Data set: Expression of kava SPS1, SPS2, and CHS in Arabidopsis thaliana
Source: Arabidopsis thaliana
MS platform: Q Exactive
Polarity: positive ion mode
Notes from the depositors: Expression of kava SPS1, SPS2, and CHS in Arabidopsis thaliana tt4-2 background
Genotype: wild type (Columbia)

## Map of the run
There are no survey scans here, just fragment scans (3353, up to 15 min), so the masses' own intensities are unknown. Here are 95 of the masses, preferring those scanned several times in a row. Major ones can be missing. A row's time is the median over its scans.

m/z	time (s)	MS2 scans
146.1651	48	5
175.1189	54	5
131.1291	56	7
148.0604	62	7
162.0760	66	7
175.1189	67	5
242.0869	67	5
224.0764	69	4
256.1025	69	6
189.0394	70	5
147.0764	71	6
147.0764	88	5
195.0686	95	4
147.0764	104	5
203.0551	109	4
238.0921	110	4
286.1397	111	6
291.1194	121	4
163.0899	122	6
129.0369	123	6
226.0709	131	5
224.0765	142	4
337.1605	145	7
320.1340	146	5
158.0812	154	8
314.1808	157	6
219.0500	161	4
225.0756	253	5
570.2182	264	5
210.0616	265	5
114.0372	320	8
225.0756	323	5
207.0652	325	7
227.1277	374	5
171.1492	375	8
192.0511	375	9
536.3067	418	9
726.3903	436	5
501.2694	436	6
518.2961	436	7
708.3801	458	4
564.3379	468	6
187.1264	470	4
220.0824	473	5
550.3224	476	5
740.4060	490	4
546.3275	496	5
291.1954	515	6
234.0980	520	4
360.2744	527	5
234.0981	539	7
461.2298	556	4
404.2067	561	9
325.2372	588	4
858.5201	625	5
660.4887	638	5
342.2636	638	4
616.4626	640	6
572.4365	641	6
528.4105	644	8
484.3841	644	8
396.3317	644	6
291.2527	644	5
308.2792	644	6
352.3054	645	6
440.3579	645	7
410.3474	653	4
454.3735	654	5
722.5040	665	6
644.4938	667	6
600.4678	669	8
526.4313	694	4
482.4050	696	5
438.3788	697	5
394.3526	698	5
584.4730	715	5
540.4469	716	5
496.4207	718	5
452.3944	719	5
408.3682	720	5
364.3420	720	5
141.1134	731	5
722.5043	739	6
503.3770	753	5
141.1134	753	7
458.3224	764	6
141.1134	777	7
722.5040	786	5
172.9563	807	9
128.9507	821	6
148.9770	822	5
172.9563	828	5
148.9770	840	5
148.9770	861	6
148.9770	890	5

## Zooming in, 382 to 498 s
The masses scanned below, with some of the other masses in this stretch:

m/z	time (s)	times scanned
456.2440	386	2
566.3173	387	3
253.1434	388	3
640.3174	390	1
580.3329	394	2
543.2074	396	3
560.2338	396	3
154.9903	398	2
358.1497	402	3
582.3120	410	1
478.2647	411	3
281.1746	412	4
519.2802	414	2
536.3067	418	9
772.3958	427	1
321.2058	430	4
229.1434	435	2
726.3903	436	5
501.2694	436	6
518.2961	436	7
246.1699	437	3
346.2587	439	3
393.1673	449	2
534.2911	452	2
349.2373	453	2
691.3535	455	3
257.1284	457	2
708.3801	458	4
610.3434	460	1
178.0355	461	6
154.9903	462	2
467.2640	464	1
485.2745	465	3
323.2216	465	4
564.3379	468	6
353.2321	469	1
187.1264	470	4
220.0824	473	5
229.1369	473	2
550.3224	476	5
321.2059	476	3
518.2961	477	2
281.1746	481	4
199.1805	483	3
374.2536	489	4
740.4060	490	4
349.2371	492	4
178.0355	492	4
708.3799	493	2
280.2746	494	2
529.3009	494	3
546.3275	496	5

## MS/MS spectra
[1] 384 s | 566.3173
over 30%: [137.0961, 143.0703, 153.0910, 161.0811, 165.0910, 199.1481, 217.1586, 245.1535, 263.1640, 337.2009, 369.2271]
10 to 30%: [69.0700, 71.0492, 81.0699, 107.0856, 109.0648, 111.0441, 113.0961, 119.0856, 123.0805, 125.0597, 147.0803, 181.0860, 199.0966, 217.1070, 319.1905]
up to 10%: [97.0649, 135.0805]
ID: Likely formula C26H44O12 ([M+NH4]+, ion C26H48NO12+). Confidence 0.99.
Assigned peaks:
- 69.0700 C5H9+
- 71.0492 C4H7O+
- 81.0699 C6H9+
- 97.0649 C6H9O+
- 107.0856 C8H11+
- 109.0648 C7H9O+
- 111.0441 C6H7O2+
- 113.0961 C7H13O+
- 119.0856 C9H11+
- 123.0805 C8H11O+
- 125.0597 C7H9O2+
- 135.0805 C9H11O+
- 137.0961 C9H13O+
- 143.0703 C7H11O3+
- 147.0803 C10H11O+
- 153.0910 C9H13O2+
- 161.0811 C7H13O4+
- 165.0910 C10H13O2+
- 181.0860 C10H13O3+
- 199.0966 C10H15O4+
- 199.1481 C15H19+
- 217.1070 C10H17O5+
- 217.1586 C15H21O+
- 245.1535 C16H21O2+
- 263.1640 C16H23O3+
- 369.2271 C20H33O6+

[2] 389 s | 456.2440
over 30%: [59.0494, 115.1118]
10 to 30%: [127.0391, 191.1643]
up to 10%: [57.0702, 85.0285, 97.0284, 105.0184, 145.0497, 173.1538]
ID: Likely formula C19H34O11 ([M+NH4]+, ion C19H38NO11+). Confidence 0.99. Likely class: Fatty Acyls.
Assigned peaks:
- 57.0702 C4H9+
- 59.0494 C3H7O+
- 85.0285 C4H5O2+
- 97.0284 C5H5O2+
- 105.0184 C3H5O4+
- 115.1118 C7H15O+
- 127.0391 C6H7O3+
- 145.0497 C6H9O4+
- 173.1538 C10H21O2+
- 191.1643 C10H23O3+

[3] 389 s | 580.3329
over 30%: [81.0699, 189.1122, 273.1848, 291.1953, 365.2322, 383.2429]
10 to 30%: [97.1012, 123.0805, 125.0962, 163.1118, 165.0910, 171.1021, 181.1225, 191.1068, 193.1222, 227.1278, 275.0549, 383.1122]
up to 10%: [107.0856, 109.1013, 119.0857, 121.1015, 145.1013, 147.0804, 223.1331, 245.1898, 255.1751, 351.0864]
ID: Likely formula C27H46O12 ([M+NH4]+, ion C27H50NO12+). Confidence 0.97.
Assigned peaks:
- 81.0699 C6H9+
- 97.1012 C7H13+
- 107.0856 C8H11+
- 109.1013 C8H13+
- 119.0857 C9H11+
- 121.1015 C9H13+
- 123.0805 C8H11O+
- 125.0962 C8H13O+
- 145.1013 C11H13+
- 147.0804 C10H11O+
- 163.1118 C11H15O+
- 165.0910 C10H13O2+
- 171.1021 C9H15O3+
- 181.1225 C11H17O2+
- 189.1122 C9H17O4+
- 191.1068 C12H15O2+
- 193.1222 C12H17O2+
- 223.1331 C13H19O3+
- 227.1278 C12H19O4+
- 245.1898 C17H25O+
- 255.1751 C18H23O+
- 273.1848 C18H25O2+
- 275.0549 C14H11O6+
- 291.1953 C18H27O3+
- 383.2429 C21H35O6+

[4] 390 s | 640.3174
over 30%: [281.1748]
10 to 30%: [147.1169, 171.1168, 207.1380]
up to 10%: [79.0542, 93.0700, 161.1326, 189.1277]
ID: Likely formula C28H46O15 ([M+NH4]+, ion C28H50NO15+). Confidence 0.98.
Assigned peaks:
- 79.0542 C6H7+
- 93.0700 C7H9+
- 147.1169 C11H15+
- 161.1326 C12H17+
- 171.1168 C13H15+
- 189.1277 C13H17O+
- 207.1380 C13H19O2+
- 281.1748 C16H25O4+

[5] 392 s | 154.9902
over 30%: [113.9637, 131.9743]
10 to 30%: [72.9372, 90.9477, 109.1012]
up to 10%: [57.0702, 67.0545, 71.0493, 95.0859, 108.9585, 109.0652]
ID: Reads as inorganic or metal-containing ion. Confidence 0.80.

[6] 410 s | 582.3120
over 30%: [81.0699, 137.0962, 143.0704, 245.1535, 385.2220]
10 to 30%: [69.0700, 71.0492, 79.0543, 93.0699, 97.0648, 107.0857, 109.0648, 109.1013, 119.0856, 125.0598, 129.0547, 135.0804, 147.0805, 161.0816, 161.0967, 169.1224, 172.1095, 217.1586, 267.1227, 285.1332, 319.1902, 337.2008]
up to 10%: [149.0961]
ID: Best ion formula, uncertain: C26H48NO13+. Confidence 0.80.
Assigned peaks:
- 69.0700 C5H9+
- 71.0492 C4H7O+
- 79.0543 C6H7+
- 81.0699 C6H9+
- 93.0699 C7H9+
- 97.0648 C6H9O+
- 107.0857 C8H11+
- 109.0648 C7H9O+
- 109.1013 C8H13+
- 119.0856 C9H11+
- 125.0598 C7H9O2+
- 129.0547 C6H9O3+
- 135.0804 C9H11O+
- 137.0962 C9H13O+
- 143.0704 C7H11O3+
- 147.0805 C10H11O+
- 149.0961 C10H13O+
- 161.0816 C7H13O4+
- 161.0967 C11H13O+
- 169.1224 C10H17O2+
- 217.1586 C15H21O+
- 245.1535 C16H21O2+
- 267.1227 C14H19O5+
- 285.1332 C14H21O6+
- 319.1902 C19H27O4+
- 385.2220 C20H33O7+

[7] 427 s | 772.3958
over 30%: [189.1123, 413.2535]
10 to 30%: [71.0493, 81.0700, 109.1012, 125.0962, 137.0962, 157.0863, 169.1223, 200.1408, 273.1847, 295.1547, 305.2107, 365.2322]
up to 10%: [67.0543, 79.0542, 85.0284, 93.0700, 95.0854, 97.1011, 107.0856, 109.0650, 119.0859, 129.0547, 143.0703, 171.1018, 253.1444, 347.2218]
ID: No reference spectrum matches. No formula scored well. Small ions: 171.1018 C9H15O3+, 169.1223 C10H17O2+, 157.0863 C8H13O3+, 143.0703 C7H11O3+, 137.0962 C9H13O+, 129.0547 C6H9O3+, 125.0962 C8H13O+, 119.0859 C9H11+, 109.1012 C8H13+, 109.0650 C7H9O+, 107.0856 C8H11+, 97.1011 C7H13+, 95.0854 C7H11+, 93.0700 C7H9+, 85.0284 C4H5O2+, 81.0700 C6H9+, 79.0542 C6H7+, 71.0493 C4H7O+, 67.0543 C5H7+.

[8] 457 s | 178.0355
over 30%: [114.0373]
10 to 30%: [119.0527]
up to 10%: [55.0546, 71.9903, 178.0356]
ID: Tentatively sulforaphane, C[S+]([O-])CCCCN=C=S (C6H11NOS2, [M+H]+). Confidence 0.53. Likely class: Sulfoxides.
Structure candidates for C6H11NOS2 [M+H]+, most likely first:
- sulforaphane, C[S+]([O-])CCCCN=C=S: 0.53
- something else: 0.47
Assigned peaks:
- 55.0546 C4H7+
- 71.9903 C2H2NS+
- 114.0373 C5H8NS+
- 119.0527 C5H11OS+
- 178.0356 C6H12NOS2+ precursor

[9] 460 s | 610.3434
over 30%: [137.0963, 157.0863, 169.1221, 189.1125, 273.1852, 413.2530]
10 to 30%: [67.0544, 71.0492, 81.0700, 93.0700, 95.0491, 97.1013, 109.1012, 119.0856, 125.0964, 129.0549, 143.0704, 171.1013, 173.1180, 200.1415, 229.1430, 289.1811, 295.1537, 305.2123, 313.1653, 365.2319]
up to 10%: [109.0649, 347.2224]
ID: Best ion formula, uncertain: C28H52NO13+. Confidence 0.61.
Structure candidates for C28H48O13 [M+NH4]+, most likely first:
- CC1CCCC(OC2OC(CO)C(O)C(OC(CC3CCCCC3)C(=O)O)C2O)C1OC1OC(C)C(O)C(O)C1O: 0.19
- CC1CCC(OC2OC(C)C(O)C(O)C2O)C(OC2OC(CO)C(O)C(OC(CC3CCCCC3)C(=O)O)C2O)C1: 0.06
- something else: 0.75
Assigned peaks:
- 67.0544 C5H7+
- 71.0492 C4H7O+
- 81.0700 C6H9+
- 93.0700 C7H9+
- 95.0491 C6H7O+
- 97.1013 C7H13+
- 109.0649 C7H9O+
- 109.1012 C8H13+
- 119.0856 C9H11+
- 125.0964 C8H13O+
- 129.0549 C6H9O3+
- 137.0963 C9H13O+
- 143.0704 C7H11O3+
- 157.0863 C8H13O3+
- 169.1221 C10H17O2+
- 171.1013 C9H15O3+
- 173.1180 C9H17O3+
- 189.1125 C9H17O4+
- 229.1430 C12H21O4+
- 273.1852 C18H25O2+
- 295.1537 C16H23O5+
- 313.1653 C16H25O6+
- 413.2530 C22H37O7+

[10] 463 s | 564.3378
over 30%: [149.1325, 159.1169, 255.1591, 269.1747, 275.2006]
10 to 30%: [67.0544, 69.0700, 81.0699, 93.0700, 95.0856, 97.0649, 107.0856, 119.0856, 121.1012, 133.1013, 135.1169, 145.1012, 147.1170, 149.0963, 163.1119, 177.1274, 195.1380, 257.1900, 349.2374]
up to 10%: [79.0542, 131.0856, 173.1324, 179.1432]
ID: Likely formula C27H46O11 ([M+NH4]+, ion C27H50NO11+). A better scan would help confirm this. Confidence 0.92.
Assigned peaks:
- 67.0544 C5H7+
- 69.0700 C5H9+
- 79.0542 C6H7+
- 81.0699 C6H9+
- 93.0700 C7H9+
- 95.0856 C7H11+
- 97.0649 C6H9O+
- 107.0856 C8H11+
- 119.0856 C9H11+
- 121.1012 C9H13+
- 131.0856 C10H11+
- 133.1013 C10H13+
- 135.1169 C10H15+
- 145.1012 C11H13+
- 147.1170 C11H15+
- 149.0963 C10H13O+
- 149.1325 C11H17+
- 159.1169 C12H15+
- 163.1119 C11H15O+
- 173.1324 C13H17+
- 177.1274 C12H17O+
- 179.1432 C12H19O+
- 195.1380 C12H19O2+
- 255.1591 C14H23O4+
- 257.1900 C18H25O+
- 269.1747 C15H25O4+
- 275.2006 C18H27O2+

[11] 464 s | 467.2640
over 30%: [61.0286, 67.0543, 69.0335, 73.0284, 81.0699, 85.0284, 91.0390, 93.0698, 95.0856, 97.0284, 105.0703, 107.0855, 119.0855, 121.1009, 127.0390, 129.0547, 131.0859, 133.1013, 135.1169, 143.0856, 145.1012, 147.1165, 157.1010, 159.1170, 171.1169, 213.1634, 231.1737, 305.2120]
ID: Likely the lipid MGMG 16:4 (C25H40O9, [M+H-H2O]+). Confidence 0.76.
Assigned peaks:
- 61.0286 C2H5O2+
- 67.0543 C5H7+
- 69.0335 C4H5O+
- 73.0284 C3H5O2+
- 81.0699 C6H9+
- 85.0284 C4H5O2+
- 91.0390 C3H7O3+
- 93.0698 C7H9+
- 95.0856 C7H11+
- 97.0284 C5H5O2+
- 105.0703 C8H9+
- 107.0855 C8H11+
- 119.0855 C9H11+
- 121.1009 C9H13+
- 127.0390 C6H7O3+
- 129.0547 C6H9O3+
- 131.0859 C10H11+
- 133.1013 C10H13+
- 135.1169 C10H15+
- 143.0856 C11H11+
- 145.1012 C11H13+
- 147.1165 C11H15+
- 157.1010 C12H13+
- 159.1170 C12H15+
- 171.1169 C13H15+
- 213.1634 C16H21+
- 231.1737 C16H23O+
- 305.2120 C19H29O3+

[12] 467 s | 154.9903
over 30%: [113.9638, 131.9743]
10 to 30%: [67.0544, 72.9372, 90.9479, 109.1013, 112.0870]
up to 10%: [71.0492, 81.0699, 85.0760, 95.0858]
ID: Reads as iron adduct ion (FeC4H7N2O+). Confidence 0.92.

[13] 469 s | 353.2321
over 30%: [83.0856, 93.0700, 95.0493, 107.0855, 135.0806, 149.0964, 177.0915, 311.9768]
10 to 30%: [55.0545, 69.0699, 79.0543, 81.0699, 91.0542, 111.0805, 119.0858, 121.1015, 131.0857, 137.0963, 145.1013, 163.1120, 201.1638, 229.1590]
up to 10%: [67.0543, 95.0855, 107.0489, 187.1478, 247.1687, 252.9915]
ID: Likely formula C20H32O5 ([M+H]+, ion C20H33O5+). Confidence 0.84.
Assigned peaks:
- 55.0545 C4H7+
- 67.0543 C5H7+
- 69.0699 C5H9+
- 79.0543 C6H7+
- 81.0699 C6H9+
- 83.0856 C6H11+
- 91.0542 C7H7+
- 93.0700 C7H9+
- 95.0493 C6H7O+
- 95.0855 C7H11+
- 107.0489 C7H7O+
- 107.0855 C8H11+
- 111.0805 C7H11O+
- 119.0858 C9H11+
- 121.1015 C9H13+
- 131.0857 C10H11+
- 135.0806 C9H11O+
- 137.0963 C9H13O+
- 145.1013 C11H13+
- 149.0964 C10H13O+
- 163.1120 C11H15O+
- 177.0915 C11H13O2+
- 187.1478 C14H19+
- 201.1638 C15H21+
- 247.1687 C16H23O2+

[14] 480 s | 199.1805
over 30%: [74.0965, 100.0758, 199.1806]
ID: Likely formula C11H22N2O ([M+H]+, ion C11H23N2O+). Confidence 0.96. Likely class: Organic carbonic acids and derivatives.
Structure candidates for C11H22N2O [M+H]+, most likely first:
- 3-cyclohexyl-1,1-diethylurea, CCN(CC)C(=O)NC1CCCCC1: 0.20
- something else: 0.80
Assigned peaks:
- 74.0965 C4H12N+
- 100.0758 C5H10NO+
- 199.1806 C11H23N2O+ precursor

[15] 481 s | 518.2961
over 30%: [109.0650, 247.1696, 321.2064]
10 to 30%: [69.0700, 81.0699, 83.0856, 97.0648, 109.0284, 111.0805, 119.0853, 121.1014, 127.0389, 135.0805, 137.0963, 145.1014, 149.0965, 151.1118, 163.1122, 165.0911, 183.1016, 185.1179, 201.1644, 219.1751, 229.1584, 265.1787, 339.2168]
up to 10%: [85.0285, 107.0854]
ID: Likely formula C25H40O10 ([M+NH4]+, ion C25H44NO10+). Confidence 0.98.
Assigned peaks:
- 69.0700 C5H9+
- 81.0699 C6H9+
- 83.0856 C6H11+
- 85.0285 C4H5O2+
- 97.0648 C6H9O+
- 107.0854 C8H11+
- 109.0284 C6H5O2+
- 109.0650 C7H9O+
- 111.0805 C7H11O+
- 119.0853 C9H11+
- 121.1014 C9H13+
- 127.0389 C6H7O3+
- 135.0805 C9H11O+
- 137.0963 C9H13O+
- 145.1014 C11H13+
- 149.0965 C10H13O+
- 151.1118 C10H15O+
- 163.1122 C11H15O+
- 165.0911 C10H13O2+
- 183.1016 C10H15O3+
- 185.1179 C10H17O3+
- 201.1644 C15H21+
- 219.1751 C15H23O+
- 229.1584 C16H21O+
- 247.1696 C16H23O2+
- 321.2064 C19H29O4+
- 339.2168 C19H31O5+

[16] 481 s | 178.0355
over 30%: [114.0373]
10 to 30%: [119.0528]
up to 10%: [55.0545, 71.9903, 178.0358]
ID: [M+H]+, C6H11NOS2, CS(=O)CCCCN=C=S, sulforaphane [level 2] No standard was run, so an isomer is possible. Compound class: Organosulfur compounds / Sulfoxides.
Assigned peaks:
- 55.0545 C4H7+
- 71.9903 C2H2NS+
- 114.0373 C5H8NS+ (piece *CCCCN=C=S)
- 119.0528 C5H11OS+ (piece *CCCCS(C)=O)
- 178.0358 C6H12NOS2+ precursor

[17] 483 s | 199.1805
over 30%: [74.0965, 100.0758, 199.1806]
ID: Likely formula C11H22N2O ([M+H]+, ion C11H23N2O+). Confidence 0.96. Likely class: Organic carbonic acids and derivatives.
Structure candidates for C11H22N2O [M+H]+, most likely first:
- 3-cyclohexyl-1,1-diethylurea, CCN(CC)C(=O)NC1CCCCC1: 0.20
- something else: 0.80
Assigned peaks:
- 74.0965 C4H12N+
- 100.0758 C5H10NO+
- 199.1806 C11H23N2O+ precursor

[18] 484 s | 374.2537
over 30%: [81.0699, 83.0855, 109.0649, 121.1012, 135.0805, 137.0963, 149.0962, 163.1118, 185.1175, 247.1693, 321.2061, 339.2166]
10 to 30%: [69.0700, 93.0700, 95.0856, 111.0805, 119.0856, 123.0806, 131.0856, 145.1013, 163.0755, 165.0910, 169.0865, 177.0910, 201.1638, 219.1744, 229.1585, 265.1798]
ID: Ion formula C19H36NO6+; adduct and structure open. Confidence 0.98.
Assigned peaks:
- 69.0700 C5H9+
- 81.0699 C6H9+
- 83.0855 C6H11+
- 93.0700 C7H9+
- 95.0856 C7H11+
- 109.0649 C7H9O+
- 111.0805 C7H11O+
- 119.0856 C9H11+
- 121.1012 C9H13+
- 123.0806 C8H11O+
- 131.0856 C10H11+
- 135.0805 C9H11O+
- 137.0963 C9H13O+
- 145.1013 C11H13+
- 149.0962 C10H13O+
- 163.0755 C10H11O2+
- 163.1118 C11H15O+
- 165.0910 C10H13O2+
- 169.0865 C9H13O3+
- 177.0910 C11H13O2+
- 185.1175 C10H17O3+
- 201.1638 C15H21+
- 229.1585 C16H21O+
- 247.1693 C16H23O2+
- 265.1798 C16H25O3+
- 321.2061 C19H29O4+
- 339.2166 C19H31O5+

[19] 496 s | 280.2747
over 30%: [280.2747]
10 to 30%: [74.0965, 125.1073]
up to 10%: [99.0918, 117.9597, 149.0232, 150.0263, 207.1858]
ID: Likely formula C17H33N3 ([M+H]+, ion C17H34N3+). Confidence 0.85. Likely class: Organonitrogen compounds.
Structure candidates for C17H33N3 [M+H]+, most likely first:
- 2,3-dicyclohexyl-1,1-diethylguanidine, CCN(CC)C(=NC1CCCCC1)NC1CCCCC1: 0.34
- something else: 0.66
Assigned peaks:
- 74.0965 C4H12N+
- 99.0918 C5H11N2+
- 125.1073 C7H13N2+
- 207.1858 C13H23N2+
- 280.2747 C17H34N3+ precursor

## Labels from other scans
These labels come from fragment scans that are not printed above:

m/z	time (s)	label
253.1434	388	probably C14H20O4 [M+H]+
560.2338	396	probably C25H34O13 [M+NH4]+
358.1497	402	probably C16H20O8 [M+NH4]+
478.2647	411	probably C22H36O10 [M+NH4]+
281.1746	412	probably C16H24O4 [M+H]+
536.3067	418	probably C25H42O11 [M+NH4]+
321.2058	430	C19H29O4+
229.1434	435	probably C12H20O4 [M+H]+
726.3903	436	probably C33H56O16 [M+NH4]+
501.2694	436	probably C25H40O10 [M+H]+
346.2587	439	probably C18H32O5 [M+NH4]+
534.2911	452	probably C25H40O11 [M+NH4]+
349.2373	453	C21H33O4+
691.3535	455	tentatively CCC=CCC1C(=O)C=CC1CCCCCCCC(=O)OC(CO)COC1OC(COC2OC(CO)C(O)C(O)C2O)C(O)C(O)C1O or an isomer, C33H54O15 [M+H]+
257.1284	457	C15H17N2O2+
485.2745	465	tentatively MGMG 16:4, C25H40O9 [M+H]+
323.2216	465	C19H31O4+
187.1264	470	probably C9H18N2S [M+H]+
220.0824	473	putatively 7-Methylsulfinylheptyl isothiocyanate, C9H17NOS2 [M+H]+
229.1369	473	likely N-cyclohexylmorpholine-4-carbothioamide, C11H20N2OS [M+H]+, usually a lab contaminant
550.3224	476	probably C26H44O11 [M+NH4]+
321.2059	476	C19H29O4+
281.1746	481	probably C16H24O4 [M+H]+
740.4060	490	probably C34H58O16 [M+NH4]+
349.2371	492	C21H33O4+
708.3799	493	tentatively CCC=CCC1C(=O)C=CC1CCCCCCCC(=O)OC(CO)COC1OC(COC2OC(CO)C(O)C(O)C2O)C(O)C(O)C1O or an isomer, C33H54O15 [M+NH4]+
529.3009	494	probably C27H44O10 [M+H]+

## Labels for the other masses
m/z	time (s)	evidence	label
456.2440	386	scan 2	probably C19H34O11 [M+NH4]+
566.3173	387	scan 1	probably C26H44O12 [M+NH4]+
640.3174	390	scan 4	probably C28H46O15 [M+NH4]+
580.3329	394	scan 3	probably C27H46O12 [M+NH4]+
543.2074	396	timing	probably [M+H]+ of the molecule that gives 560.2338 (C25H34O13)
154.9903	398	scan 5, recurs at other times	probably an inorganic or metal-containing ion (perhaps background, or a peak's tail)
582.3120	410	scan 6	tentatively C26H48NO13+
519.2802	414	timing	probably [M+H]+ of the molecule that gives 536.3067 (C25H42O11)
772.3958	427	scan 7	unlabelled
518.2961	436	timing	probably [M+NH4]+ of the molecule that gives 501.2694 (C25H40O10)
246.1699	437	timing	probably [M+NH4]+ of the molecule that gives 229.1434 (C12H20O4)
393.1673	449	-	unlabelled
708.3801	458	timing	probably [M+NH4]+ of the molecule that gives 691.3535 (C33H54O15)
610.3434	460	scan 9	tentatively C28H52NO13+
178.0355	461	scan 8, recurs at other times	tentatively sulforaphane, C6H11NOS2 [M+H]+ (perhaps background, or a peak's tail)
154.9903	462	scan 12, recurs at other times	probably an iron adduct ion (perhaps background, or a peak's tail)
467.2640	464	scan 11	likely MGMG 16:4, C25H40O9 [M+H-H2O]+
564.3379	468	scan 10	probably C27H46O11 [M+NH4]+
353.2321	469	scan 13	probably C20H32O5 [M+H]+
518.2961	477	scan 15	probably C25H40O10 [M+NH4]+
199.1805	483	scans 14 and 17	probably C11H22N2O [M+H]+
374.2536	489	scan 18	C19H36NO6+
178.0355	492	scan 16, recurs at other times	putatively sulforaphane, C6H11NOS2 [M+H]+ (perhaps background, or a peak's tail)
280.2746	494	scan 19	probably C17H33N3 [M+H]+
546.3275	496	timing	probably [M+NH4]+ of the molecule that gives 529.3009 (C27H44O10)

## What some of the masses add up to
- At 396 s, 2 masses probably come from one molecule, C25H34O13: 560.2338 [M+NH4]+ and 543.2074 [M+H]+.
- At 418 s, 2 masses probably come from one molecule, C25H42O11: 536.3067 [M+NH4]+ and 519.2802 [M+H]+.
- At 435 s, 2 masses probably come from one molecule, C12H20O4: 229.1434 [M+H]+ and 246.1699 [M+NH4]+.
- At 436 s, 2 masses probably come from one molecule, C25H40O10: 501.2694 [M+H]+ and 518.2961 [M+NH4]+.
- At 455 s, 2 masses probably come from one molecule, tentatively CCC=CCC1C(=O)C=CC1CCCCCCCC(=O)OC(CO)COC1OC(COC2OC(CO)C(O)C(O)C2O)C(O)C(O)C1O or an isomer (C33H54O15): 691.3535 [M+H]+ and 708.3801 [M+NH4]+.
- At 494 s, 2 masses probably come from one molecule, C27H44O10: 529.3009 [M+H]+ and 546.3275 [M+NH4]+.